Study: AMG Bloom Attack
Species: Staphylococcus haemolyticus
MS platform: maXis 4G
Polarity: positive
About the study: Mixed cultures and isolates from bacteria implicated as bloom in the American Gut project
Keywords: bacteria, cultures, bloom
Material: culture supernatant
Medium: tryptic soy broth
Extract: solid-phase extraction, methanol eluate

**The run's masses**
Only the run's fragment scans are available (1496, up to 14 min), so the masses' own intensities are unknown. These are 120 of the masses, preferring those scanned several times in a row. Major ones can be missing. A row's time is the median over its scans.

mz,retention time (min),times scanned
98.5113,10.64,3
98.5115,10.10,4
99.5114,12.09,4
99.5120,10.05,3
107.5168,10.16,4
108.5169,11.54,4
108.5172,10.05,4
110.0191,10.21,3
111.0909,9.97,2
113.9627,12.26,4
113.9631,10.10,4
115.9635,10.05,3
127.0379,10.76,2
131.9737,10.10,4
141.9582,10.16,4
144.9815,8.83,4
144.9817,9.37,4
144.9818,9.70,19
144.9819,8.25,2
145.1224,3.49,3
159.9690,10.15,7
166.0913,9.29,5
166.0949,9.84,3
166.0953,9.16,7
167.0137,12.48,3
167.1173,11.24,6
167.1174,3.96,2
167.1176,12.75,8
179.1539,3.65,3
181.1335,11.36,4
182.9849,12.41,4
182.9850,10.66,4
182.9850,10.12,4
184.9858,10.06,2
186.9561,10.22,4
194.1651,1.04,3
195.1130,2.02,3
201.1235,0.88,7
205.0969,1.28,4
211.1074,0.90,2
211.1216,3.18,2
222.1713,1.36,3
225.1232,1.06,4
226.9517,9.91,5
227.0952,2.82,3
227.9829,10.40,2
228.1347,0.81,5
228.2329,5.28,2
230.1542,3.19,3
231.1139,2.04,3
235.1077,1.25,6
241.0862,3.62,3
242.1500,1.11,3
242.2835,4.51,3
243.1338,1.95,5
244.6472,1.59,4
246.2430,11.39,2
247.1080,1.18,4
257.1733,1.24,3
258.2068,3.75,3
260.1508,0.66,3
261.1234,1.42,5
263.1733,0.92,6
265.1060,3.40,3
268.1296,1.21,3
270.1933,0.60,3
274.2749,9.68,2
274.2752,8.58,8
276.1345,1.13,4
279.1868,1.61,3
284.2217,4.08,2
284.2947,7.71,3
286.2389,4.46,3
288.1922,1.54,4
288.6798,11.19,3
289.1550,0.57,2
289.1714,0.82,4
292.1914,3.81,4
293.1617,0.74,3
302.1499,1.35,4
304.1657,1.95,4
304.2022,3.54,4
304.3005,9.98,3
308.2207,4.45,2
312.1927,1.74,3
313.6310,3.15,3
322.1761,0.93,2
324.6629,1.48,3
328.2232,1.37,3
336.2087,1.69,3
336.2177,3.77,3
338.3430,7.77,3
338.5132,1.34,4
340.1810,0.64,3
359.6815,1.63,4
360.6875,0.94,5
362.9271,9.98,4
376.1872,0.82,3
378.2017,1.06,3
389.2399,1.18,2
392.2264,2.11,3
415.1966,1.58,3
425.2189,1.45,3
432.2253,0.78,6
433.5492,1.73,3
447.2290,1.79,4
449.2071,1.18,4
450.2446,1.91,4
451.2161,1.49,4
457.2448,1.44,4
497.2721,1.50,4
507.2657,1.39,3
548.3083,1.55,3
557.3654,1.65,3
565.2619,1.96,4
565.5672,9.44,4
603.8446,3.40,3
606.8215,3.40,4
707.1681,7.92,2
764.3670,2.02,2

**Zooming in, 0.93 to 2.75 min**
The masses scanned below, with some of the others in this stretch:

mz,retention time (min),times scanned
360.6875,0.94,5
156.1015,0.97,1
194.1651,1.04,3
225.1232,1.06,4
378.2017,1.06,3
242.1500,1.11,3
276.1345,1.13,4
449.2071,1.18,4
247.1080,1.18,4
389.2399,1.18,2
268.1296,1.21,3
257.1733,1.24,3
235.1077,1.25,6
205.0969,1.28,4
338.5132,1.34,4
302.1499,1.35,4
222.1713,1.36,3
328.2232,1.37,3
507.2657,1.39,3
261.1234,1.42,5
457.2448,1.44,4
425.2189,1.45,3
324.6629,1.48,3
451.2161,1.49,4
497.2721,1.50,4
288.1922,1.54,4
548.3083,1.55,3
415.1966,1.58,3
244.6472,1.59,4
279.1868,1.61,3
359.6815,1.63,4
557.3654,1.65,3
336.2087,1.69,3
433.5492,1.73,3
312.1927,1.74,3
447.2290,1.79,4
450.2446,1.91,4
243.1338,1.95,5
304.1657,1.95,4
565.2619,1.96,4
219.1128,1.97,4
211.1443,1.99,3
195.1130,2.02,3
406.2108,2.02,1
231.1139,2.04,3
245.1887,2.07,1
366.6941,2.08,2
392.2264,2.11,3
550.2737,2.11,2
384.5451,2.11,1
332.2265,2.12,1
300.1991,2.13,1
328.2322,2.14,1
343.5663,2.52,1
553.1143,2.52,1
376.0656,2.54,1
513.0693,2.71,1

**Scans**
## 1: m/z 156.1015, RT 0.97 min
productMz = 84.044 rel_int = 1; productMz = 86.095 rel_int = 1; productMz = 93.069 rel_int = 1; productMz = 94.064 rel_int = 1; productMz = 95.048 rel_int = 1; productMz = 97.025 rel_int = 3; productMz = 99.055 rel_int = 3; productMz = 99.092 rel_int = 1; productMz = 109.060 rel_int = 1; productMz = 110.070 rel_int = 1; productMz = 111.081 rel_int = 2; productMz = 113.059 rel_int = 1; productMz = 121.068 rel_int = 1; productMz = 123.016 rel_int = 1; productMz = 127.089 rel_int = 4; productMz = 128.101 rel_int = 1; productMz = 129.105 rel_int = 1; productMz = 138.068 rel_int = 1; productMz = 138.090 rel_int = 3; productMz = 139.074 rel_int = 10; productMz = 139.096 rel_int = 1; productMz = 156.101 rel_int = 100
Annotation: The ion is C8H14NO2+. Estimated probability 0.99.
Peak assignments: 84.044 C4H6NO+; 86.095 C5H12N+; 93.069 C7H9+; 94.064 C6H8N+; 95.048 C6H7O+; 111.081 C7H11O+; 113.059 C6H9O2+; 138.090 C8H12NO+; 139.074 C8H11O2+; 156.101 C8H14NO2+ precursor

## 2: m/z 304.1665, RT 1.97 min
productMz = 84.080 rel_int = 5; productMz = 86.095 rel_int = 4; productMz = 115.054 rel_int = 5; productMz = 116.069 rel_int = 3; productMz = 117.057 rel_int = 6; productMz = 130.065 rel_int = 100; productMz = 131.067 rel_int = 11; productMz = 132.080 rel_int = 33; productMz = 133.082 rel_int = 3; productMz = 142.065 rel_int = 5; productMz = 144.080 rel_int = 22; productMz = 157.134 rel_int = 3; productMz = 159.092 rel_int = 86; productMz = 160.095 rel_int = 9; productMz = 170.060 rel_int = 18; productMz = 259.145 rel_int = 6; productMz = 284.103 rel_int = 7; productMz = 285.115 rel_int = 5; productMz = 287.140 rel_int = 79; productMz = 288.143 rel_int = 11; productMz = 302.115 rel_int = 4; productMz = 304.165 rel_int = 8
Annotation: [M+H]+ of C16H21N3O3; a weak lead is tryptophylvaline, CC(C)C(NC(=O)C(N)Cc1c[nH]c2ccccc12)C(=O)O or something close to it. Estimated probability 0.54. Class: Carboxylic acids and derivatives.
Peak assignments: 84.080 C5H10N+; 86.095 C5H12N+; 115.054 C9H7+; 130.065 C9H8N+; 132.080 C9H10N+; 142.065 C10H8N+; 144.080 C10H10N+; 159.092 C10H11N2+; 170.060 C11H8NO+; 259.145 C15H19N2O2+; 287.140 C16H19N2O3+; 304.165 C16H22N3O3+ precursor

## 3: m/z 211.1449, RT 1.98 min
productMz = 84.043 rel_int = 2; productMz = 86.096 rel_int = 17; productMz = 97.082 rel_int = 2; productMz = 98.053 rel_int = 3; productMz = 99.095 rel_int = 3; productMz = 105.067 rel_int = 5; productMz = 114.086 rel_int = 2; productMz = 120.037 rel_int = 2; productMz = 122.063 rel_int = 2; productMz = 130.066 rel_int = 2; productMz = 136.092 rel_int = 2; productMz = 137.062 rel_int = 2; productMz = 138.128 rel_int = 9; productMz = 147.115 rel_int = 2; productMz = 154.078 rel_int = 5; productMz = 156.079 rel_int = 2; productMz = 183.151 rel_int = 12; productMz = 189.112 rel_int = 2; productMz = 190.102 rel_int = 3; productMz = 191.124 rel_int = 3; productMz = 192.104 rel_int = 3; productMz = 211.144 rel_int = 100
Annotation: Best ion formula, uncertain: C11H19N2O2+.

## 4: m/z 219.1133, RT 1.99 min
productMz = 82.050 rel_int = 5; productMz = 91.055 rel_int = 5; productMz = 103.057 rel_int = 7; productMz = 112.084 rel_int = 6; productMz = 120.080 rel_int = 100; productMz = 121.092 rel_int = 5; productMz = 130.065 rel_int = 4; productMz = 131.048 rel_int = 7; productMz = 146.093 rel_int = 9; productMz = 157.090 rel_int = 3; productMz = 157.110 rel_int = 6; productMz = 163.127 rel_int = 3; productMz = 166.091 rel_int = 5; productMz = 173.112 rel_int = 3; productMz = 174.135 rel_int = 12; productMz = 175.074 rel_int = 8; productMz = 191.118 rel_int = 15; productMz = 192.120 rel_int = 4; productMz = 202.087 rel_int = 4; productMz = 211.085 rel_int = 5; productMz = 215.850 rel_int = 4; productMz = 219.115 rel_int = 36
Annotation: C12H15N2O2+; most likely C12H14N2O2 as [M+H]+. No structure assigned. Estimated probability 0.83. Class: Carboxylic acids and derivatives.
Peak assignments: 91.055 C7H7+; 120.080 C8H10N+; 131.048 C9H7O+; 175.074 C11H11O2+; 191.118 C11H15N2O+

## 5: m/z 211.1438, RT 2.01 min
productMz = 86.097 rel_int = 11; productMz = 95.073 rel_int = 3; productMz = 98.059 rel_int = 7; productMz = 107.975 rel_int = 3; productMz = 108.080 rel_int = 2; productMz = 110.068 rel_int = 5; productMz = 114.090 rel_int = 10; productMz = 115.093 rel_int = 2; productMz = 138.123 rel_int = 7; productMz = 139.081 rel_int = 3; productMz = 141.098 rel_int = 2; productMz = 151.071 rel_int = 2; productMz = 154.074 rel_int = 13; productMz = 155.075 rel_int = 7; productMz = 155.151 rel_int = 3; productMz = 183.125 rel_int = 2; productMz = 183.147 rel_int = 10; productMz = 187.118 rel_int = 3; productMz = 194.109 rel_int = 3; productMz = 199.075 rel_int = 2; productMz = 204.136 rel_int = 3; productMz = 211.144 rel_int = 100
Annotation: [M+H]+ of C11H18N2O2; a weak lead is Cyclo(proline-leucine), CC(C)CC1NC(=O)C2CCCN2C1=O or something close to it.

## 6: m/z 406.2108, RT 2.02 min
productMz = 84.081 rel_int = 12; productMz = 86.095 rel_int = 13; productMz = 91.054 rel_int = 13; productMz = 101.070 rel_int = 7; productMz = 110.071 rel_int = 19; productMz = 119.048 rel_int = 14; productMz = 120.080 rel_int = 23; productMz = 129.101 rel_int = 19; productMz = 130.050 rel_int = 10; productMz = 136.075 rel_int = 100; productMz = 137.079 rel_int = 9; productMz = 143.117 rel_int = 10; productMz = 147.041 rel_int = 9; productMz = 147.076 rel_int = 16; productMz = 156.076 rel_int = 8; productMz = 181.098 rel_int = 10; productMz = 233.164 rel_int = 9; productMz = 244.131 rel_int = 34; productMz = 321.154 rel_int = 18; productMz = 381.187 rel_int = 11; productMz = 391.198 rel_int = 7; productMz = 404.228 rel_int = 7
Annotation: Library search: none. Formula: undetermined. Low-mass fragments fit 101.070 C4H9N2O+, 86.095 C5H12N+, 84.081 C5H10N+.

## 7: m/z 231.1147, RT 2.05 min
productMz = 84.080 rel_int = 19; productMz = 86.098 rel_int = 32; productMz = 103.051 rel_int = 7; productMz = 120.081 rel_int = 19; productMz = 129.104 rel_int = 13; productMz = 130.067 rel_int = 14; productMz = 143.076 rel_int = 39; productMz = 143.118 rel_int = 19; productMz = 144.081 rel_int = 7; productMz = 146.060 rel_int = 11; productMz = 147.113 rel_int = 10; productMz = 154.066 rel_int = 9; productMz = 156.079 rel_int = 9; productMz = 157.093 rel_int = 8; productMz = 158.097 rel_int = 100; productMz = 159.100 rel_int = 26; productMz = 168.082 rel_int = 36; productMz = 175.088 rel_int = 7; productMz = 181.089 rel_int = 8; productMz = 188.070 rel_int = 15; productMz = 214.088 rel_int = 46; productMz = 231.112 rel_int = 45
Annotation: C13H15N2O2+; most likely C13H14N2O2 as [M+H]+. No structure assigned. Estimated probability 0.77.
Possible structures for C13H14N2O2 [M+H]+ (probability): 0.43 Tetrahydroharman-3-carboxylic acid, CC1NC(C(=O)O)Cc2c1[nH]c1ccccc21; 0.57 not listed
Peak assignments: 84.080 C5H10N+; 103.051 C3H7N2O2+; 120.081 C8H10N+; 146.060 C9H8NO+; 154.066 C11H8N+; 156.079 C11H10N+; 158.097 C11H12N+; 175.088 C10H11N2O+; 188.070 C11H10NO2+; 214.088 C13H12NO2+; 231.112 C13H15N2O2+ precursor

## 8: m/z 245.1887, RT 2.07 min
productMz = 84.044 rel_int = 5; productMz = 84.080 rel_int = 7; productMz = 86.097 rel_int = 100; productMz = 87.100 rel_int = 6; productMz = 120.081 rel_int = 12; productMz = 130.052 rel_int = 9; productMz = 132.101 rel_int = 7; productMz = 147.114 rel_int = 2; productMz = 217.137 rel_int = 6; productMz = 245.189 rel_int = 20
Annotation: [M+H]+ of C12H24N2O3; probably H-Ile-Leu-OH, CCC(C)C(N)C(=O)NC(CC(C)C)C(=O)O or a near isomer. Estimated probability 0.77. Class: Carboxylic acids and derivatives.
Peak assignments: 84.044 C4H6NO+; 84.080 C5H10N+; 86.097 C5H12N+; 120.081 C8H10N+; 132.101 C6H14NO2+

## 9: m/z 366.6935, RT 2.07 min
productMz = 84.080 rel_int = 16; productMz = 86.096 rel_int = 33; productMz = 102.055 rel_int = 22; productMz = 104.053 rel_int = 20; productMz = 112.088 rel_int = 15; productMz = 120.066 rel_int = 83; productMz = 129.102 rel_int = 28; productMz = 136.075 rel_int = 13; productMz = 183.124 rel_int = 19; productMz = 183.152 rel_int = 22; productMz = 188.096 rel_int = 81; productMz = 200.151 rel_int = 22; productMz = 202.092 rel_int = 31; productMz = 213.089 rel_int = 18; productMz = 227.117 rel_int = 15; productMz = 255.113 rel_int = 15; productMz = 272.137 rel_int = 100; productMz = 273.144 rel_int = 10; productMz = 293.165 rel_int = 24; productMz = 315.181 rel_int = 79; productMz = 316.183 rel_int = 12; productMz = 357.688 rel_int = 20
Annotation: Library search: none. Formula: undetermined. Low-mass fragments fit 102.055 C4H8NO2+, 86.096 C5H12N+, 84.080 C5H10N+.

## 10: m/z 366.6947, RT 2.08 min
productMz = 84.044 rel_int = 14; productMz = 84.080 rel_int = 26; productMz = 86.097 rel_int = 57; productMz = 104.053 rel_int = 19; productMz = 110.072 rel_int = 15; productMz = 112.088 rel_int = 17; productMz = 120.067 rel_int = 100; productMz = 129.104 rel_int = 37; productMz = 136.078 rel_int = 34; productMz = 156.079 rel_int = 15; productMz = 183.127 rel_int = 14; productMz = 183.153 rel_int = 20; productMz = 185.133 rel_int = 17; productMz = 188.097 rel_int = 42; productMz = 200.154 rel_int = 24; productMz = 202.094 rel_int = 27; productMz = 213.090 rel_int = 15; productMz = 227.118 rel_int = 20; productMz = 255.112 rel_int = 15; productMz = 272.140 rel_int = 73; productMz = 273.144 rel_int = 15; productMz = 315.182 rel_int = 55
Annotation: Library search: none. Formula: undetermined. Low-mass fragments fit 86.097 C5H12N+, 84.080 C5H10N+.

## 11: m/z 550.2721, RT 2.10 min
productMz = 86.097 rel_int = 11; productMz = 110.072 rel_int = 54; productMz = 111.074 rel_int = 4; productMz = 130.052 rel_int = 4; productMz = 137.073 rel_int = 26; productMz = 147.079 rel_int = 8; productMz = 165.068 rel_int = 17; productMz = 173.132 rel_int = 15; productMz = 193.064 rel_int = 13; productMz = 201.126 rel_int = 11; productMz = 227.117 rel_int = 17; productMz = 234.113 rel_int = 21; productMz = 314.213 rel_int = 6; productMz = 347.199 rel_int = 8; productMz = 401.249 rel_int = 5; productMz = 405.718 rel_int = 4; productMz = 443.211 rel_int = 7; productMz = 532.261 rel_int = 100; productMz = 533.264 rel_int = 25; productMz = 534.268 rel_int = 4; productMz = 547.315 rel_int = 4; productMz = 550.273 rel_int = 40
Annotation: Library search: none. Tentative formulas, best first: C32H41NO5P+ 0.85; C33H41ClNO4+ 0.10. Under C32H41NO5P+: assigned ions: 532.261 C32H39NO4P+, 401.249 C28H33O2+, 314.213 C20H28NO2+, 201.126 C14H17O+, 173.132 C13H17+, 147.079 C10H11O+, 86.097 C5H12N+. Precursor loses H2O to 532.261.

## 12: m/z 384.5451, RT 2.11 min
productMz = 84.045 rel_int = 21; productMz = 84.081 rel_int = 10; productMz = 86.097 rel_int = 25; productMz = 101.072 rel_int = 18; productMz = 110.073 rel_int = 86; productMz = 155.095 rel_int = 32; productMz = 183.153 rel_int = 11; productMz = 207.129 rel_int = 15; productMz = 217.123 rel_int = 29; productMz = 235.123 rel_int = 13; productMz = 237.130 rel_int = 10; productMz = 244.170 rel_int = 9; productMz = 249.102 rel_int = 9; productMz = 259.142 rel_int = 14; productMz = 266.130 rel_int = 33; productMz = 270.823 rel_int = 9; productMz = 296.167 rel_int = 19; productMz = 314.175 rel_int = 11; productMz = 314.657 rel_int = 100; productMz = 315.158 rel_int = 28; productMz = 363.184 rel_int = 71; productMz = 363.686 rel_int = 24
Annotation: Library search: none. Formula: undetermined. Low-mass fragments fit 101.072 C4H9N2O+, 86.097 C5H12N+, 84.081 C5H10N+, 84.045 C4H6NO+.

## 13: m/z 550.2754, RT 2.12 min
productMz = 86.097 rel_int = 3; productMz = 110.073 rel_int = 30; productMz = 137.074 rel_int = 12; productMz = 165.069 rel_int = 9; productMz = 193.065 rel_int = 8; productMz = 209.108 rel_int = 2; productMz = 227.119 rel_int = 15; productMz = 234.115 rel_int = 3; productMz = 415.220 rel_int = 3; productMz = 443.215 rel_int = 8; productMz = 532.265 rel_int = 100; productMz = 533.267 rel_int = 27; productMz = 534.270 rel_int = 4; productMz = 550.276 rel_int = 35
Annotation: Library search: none. Tentative formulas, best first: C32H41NO5P+ 0.83. Top candidate: [M+H]+ of C32H40NO5P. Under C32H41NO5P+: peaks explained: 532.265 C32H39NO4P+, 193.065 C14H9O+, 165.069 C13H9+. Precursor loses H2O to 532.265.

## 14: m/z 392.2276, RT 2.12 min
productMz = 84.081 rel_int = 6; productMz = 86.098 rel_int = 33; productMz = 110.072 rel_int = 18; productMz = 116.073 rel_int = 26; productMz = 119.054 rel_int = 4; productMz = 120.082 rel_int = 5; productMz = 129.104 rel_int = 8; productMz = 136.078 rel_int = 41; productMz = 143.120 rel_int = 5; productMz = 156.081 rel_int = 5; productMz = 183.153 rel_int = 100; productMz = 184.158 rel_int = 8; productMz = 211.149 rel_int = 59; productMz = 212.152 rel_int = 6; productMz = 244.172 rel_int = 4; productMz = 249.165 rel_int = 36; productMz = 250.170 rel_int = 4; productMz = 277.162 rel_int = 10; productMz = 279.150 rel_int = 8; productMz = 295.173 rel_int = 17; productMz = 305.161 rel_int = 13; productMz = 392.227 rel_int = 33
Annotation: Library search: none. Formula: undetermined. Low-mass fragments fit 86.098 C5H12N+, 84.081 C5H10N+.

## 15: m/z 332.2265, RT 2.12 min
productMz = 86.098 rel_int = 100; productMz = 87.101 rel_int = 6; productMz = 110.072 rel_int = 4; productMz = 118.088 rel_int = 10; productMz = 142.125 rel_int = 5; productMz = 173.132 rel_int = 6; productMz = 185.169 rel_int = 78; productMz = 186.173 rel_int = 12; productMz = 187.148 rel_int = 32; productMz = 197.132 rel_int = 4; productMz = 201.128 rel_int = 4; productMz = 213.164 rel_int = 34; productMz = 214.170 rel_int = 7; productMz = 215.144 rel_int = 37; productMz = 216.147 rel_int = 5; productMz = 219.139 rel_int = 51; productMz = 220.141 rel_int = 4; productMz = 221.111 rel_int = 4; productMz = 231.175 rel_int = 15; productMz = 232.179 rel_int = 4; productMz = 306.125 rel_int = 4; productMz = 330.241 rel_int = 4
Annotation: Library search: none. Formula: undetermined. Low-mass fragments fit 118.088 C5H12NO2+, 86.098 C5H12N+.

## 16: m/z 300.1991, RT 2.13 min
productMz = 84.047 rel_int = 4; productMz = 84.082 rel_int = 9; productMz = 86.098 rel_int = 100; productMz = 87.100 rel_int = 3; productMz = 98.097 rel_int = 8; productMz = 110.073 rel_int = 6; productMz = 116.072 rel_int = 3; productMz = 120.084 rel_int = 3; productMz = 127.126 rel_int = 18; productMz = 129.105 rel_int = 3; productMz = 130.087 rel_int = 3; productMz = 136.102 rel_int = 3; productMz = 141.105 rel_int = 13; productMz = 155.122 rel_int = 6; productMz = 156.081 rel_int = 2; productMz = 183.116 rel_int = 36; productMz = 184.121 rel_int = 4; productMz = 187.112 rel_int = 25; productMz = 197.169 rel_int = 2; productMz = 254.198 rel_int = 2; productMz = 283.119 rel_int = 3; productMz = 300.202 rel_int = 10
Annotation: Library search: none. Tentative formulas, best first: C19H26NO2+ 0.26. Low-mass fragments fit 98.097 C6H12N+, 86.098 C5H12N+, 84.082 C5H10N+.

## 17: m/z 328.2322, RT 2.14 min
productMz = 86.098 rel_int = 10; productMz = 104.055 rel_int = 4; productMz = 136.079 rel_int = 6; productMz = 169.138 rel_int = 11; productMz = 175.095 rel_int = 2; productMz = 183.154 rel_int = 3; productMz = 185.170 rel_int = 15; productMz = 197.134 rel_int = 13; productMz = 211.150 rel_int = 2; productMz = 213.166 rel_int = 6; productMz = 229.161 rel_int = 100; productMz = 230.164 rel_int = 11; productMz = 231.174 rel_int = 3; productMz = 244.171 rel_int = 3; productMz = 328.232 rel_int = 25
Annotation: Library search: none. Tentative formulas, best first: C18H34NO2S+ 0.13. Low-mass fragments fit 86.098 C5H12N+.

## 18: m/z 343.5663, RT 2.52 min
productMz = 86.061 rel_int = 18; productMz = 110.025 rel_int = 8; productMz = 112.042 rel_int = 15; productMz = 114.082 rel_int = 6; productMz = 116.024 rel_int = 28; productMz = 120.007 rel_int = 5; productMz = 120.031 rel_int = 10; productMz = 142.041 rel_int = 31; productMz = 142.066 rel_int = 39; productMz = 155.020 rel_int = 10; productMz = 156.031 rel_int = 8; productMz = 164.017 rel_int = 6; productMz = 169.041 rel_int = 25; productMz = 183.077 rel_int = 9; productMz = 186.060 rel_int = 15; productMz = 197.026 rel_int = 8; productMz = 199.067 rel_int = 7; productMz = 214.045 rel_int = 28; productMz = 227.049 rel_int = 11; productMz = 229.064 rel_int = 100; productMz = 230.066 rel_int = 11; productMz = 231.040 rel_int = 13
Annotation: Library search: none. Formula: undetermined. Low-mass fragments fit 142.066 C10H8N+, 86.061 C4H8NO+.

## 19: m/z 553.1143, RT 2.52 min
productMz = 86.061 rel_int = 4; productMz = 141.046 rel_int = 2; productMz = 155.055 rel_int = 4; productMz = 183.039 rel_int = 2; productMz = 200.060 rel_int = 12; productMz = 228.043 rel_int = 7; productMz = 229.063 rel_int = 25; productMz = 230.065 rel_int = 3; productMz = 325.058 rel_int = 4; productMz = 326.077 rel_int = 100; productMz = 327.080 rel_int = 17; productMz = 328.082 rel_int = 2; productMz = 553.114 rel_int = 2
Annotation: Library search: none. Tentative formulas, best first: C19H25N2O17+ 0.15.

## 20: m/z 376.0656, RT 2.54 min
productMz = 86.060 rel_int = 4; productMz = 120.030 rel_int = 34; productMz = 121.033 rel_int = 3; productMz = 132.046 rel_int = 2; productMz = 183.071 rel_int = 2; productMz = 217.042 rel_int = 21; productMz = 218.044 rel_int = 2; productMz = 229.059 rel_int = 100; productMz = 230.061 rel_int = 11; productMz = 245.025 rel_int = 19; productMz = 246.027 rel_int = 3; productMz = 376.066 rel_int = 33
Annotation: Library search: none. Formula: undetermined.

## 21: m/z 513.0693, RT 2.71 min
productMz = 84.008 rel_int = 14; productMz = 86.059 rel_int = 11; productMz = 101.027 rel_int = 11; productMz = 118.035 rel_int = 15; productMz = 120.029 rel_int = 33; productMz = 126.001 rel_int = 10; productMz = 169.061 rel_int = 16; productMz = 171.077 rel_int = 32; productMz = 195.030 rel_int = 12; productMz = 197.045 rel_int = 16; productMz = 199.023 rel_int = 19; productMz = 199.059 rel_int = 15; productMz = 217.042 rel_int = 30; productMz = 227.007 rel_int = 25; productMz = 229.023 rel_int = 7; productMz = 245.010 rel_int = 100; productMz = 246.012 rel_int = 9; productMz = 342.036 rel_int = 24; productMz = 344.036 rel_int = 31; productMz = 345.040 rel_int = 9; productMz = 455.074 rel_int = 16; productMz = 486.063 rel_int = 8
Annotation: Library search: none. Formula: undetermined. Low-mass fragments fit 86.059 C4H8NO+, 84.008 C3H2NO2+.

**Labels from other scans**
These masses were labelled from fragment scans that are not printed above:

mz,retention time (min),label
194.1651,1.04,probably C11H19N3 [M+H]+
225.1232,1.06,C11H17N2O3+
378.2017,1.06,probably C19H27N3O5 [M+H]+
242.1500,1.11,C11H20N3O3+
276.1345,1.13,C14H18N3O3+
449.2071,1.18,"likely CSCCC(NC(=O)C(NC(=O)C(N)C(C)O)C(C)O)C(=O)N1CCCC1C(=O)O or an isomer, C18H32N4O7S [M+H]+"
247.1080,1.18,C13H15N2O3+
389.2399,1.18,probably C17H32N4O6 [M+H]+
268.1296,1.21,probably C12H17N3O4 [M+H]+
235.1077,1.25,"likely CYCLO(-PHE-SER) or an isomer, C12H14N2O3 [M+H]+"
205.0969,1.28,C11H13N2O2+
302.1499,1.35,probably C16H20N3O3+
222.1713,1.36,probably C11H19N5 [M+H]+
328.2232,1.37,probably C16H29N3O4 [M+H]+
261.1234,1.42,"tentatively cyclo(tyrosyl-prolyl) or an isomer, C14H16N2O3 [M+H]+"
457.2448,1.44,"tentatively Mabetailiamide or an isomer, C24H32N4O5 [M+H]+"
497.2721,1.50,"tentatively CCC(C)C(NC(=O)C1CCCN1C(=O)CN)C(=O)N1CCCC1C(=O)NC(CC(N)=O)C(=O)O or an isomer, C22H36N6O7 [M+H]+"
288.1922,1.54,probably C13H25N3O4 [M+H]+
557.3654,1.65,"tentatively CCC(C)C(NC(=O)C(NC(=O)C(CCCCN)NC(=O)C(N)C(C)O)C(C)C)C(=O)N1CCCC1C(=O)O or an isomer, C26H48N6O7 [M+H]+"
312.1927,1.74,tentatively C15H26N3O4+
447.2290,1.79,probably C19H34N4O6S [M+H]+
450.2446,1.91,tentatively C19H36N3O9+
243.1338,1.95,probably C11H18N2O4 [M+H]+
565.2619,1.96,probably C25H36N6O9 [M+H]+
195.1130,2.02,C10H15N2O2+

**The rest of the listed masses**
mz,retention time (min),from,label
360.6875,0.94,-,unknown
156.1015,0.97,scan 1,C8H14NO2+
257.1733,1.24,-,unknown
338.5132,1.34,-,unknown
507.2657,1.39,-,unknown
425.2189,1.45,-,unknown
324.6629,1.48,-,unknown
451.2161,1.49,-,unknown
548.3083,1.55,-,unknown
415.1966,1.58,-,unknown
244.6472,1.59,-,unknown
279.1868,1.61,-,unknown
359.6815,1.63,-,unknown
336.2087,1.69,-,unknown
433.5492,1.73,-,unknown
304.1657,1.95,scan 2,"tentatively tryptophylvaline or an isomer, C16H21N3O3 [M+H]+"
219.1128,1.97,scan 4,probably C12H14N2O2 [M+H]+
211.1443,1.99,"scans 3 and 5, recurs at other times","tentatively Cyclo(proline-leucine) or an isomer, C11H18N2O2 [M+H]+ (perhaps background, or a peak's tail)"
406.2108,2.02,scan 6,unknown
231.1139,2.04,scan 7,probably C13H14N2O2 [M+H]+
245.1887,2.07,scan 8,"likely H-Ile-Leu-OH or an isomer, C12H24N2O3 [M+H]+"
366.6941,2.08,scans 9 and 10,unknown
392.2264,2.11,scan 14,unknown
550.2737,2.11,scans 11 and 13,unknown
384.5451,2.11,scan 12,unknown
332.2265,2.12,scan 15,unknown
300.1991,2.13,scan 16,unknown
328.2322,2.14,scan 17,unknown
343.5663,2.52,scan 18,unknown
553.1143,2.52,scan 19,unknown
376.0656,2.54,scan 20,unknown
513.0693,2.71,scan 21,unknown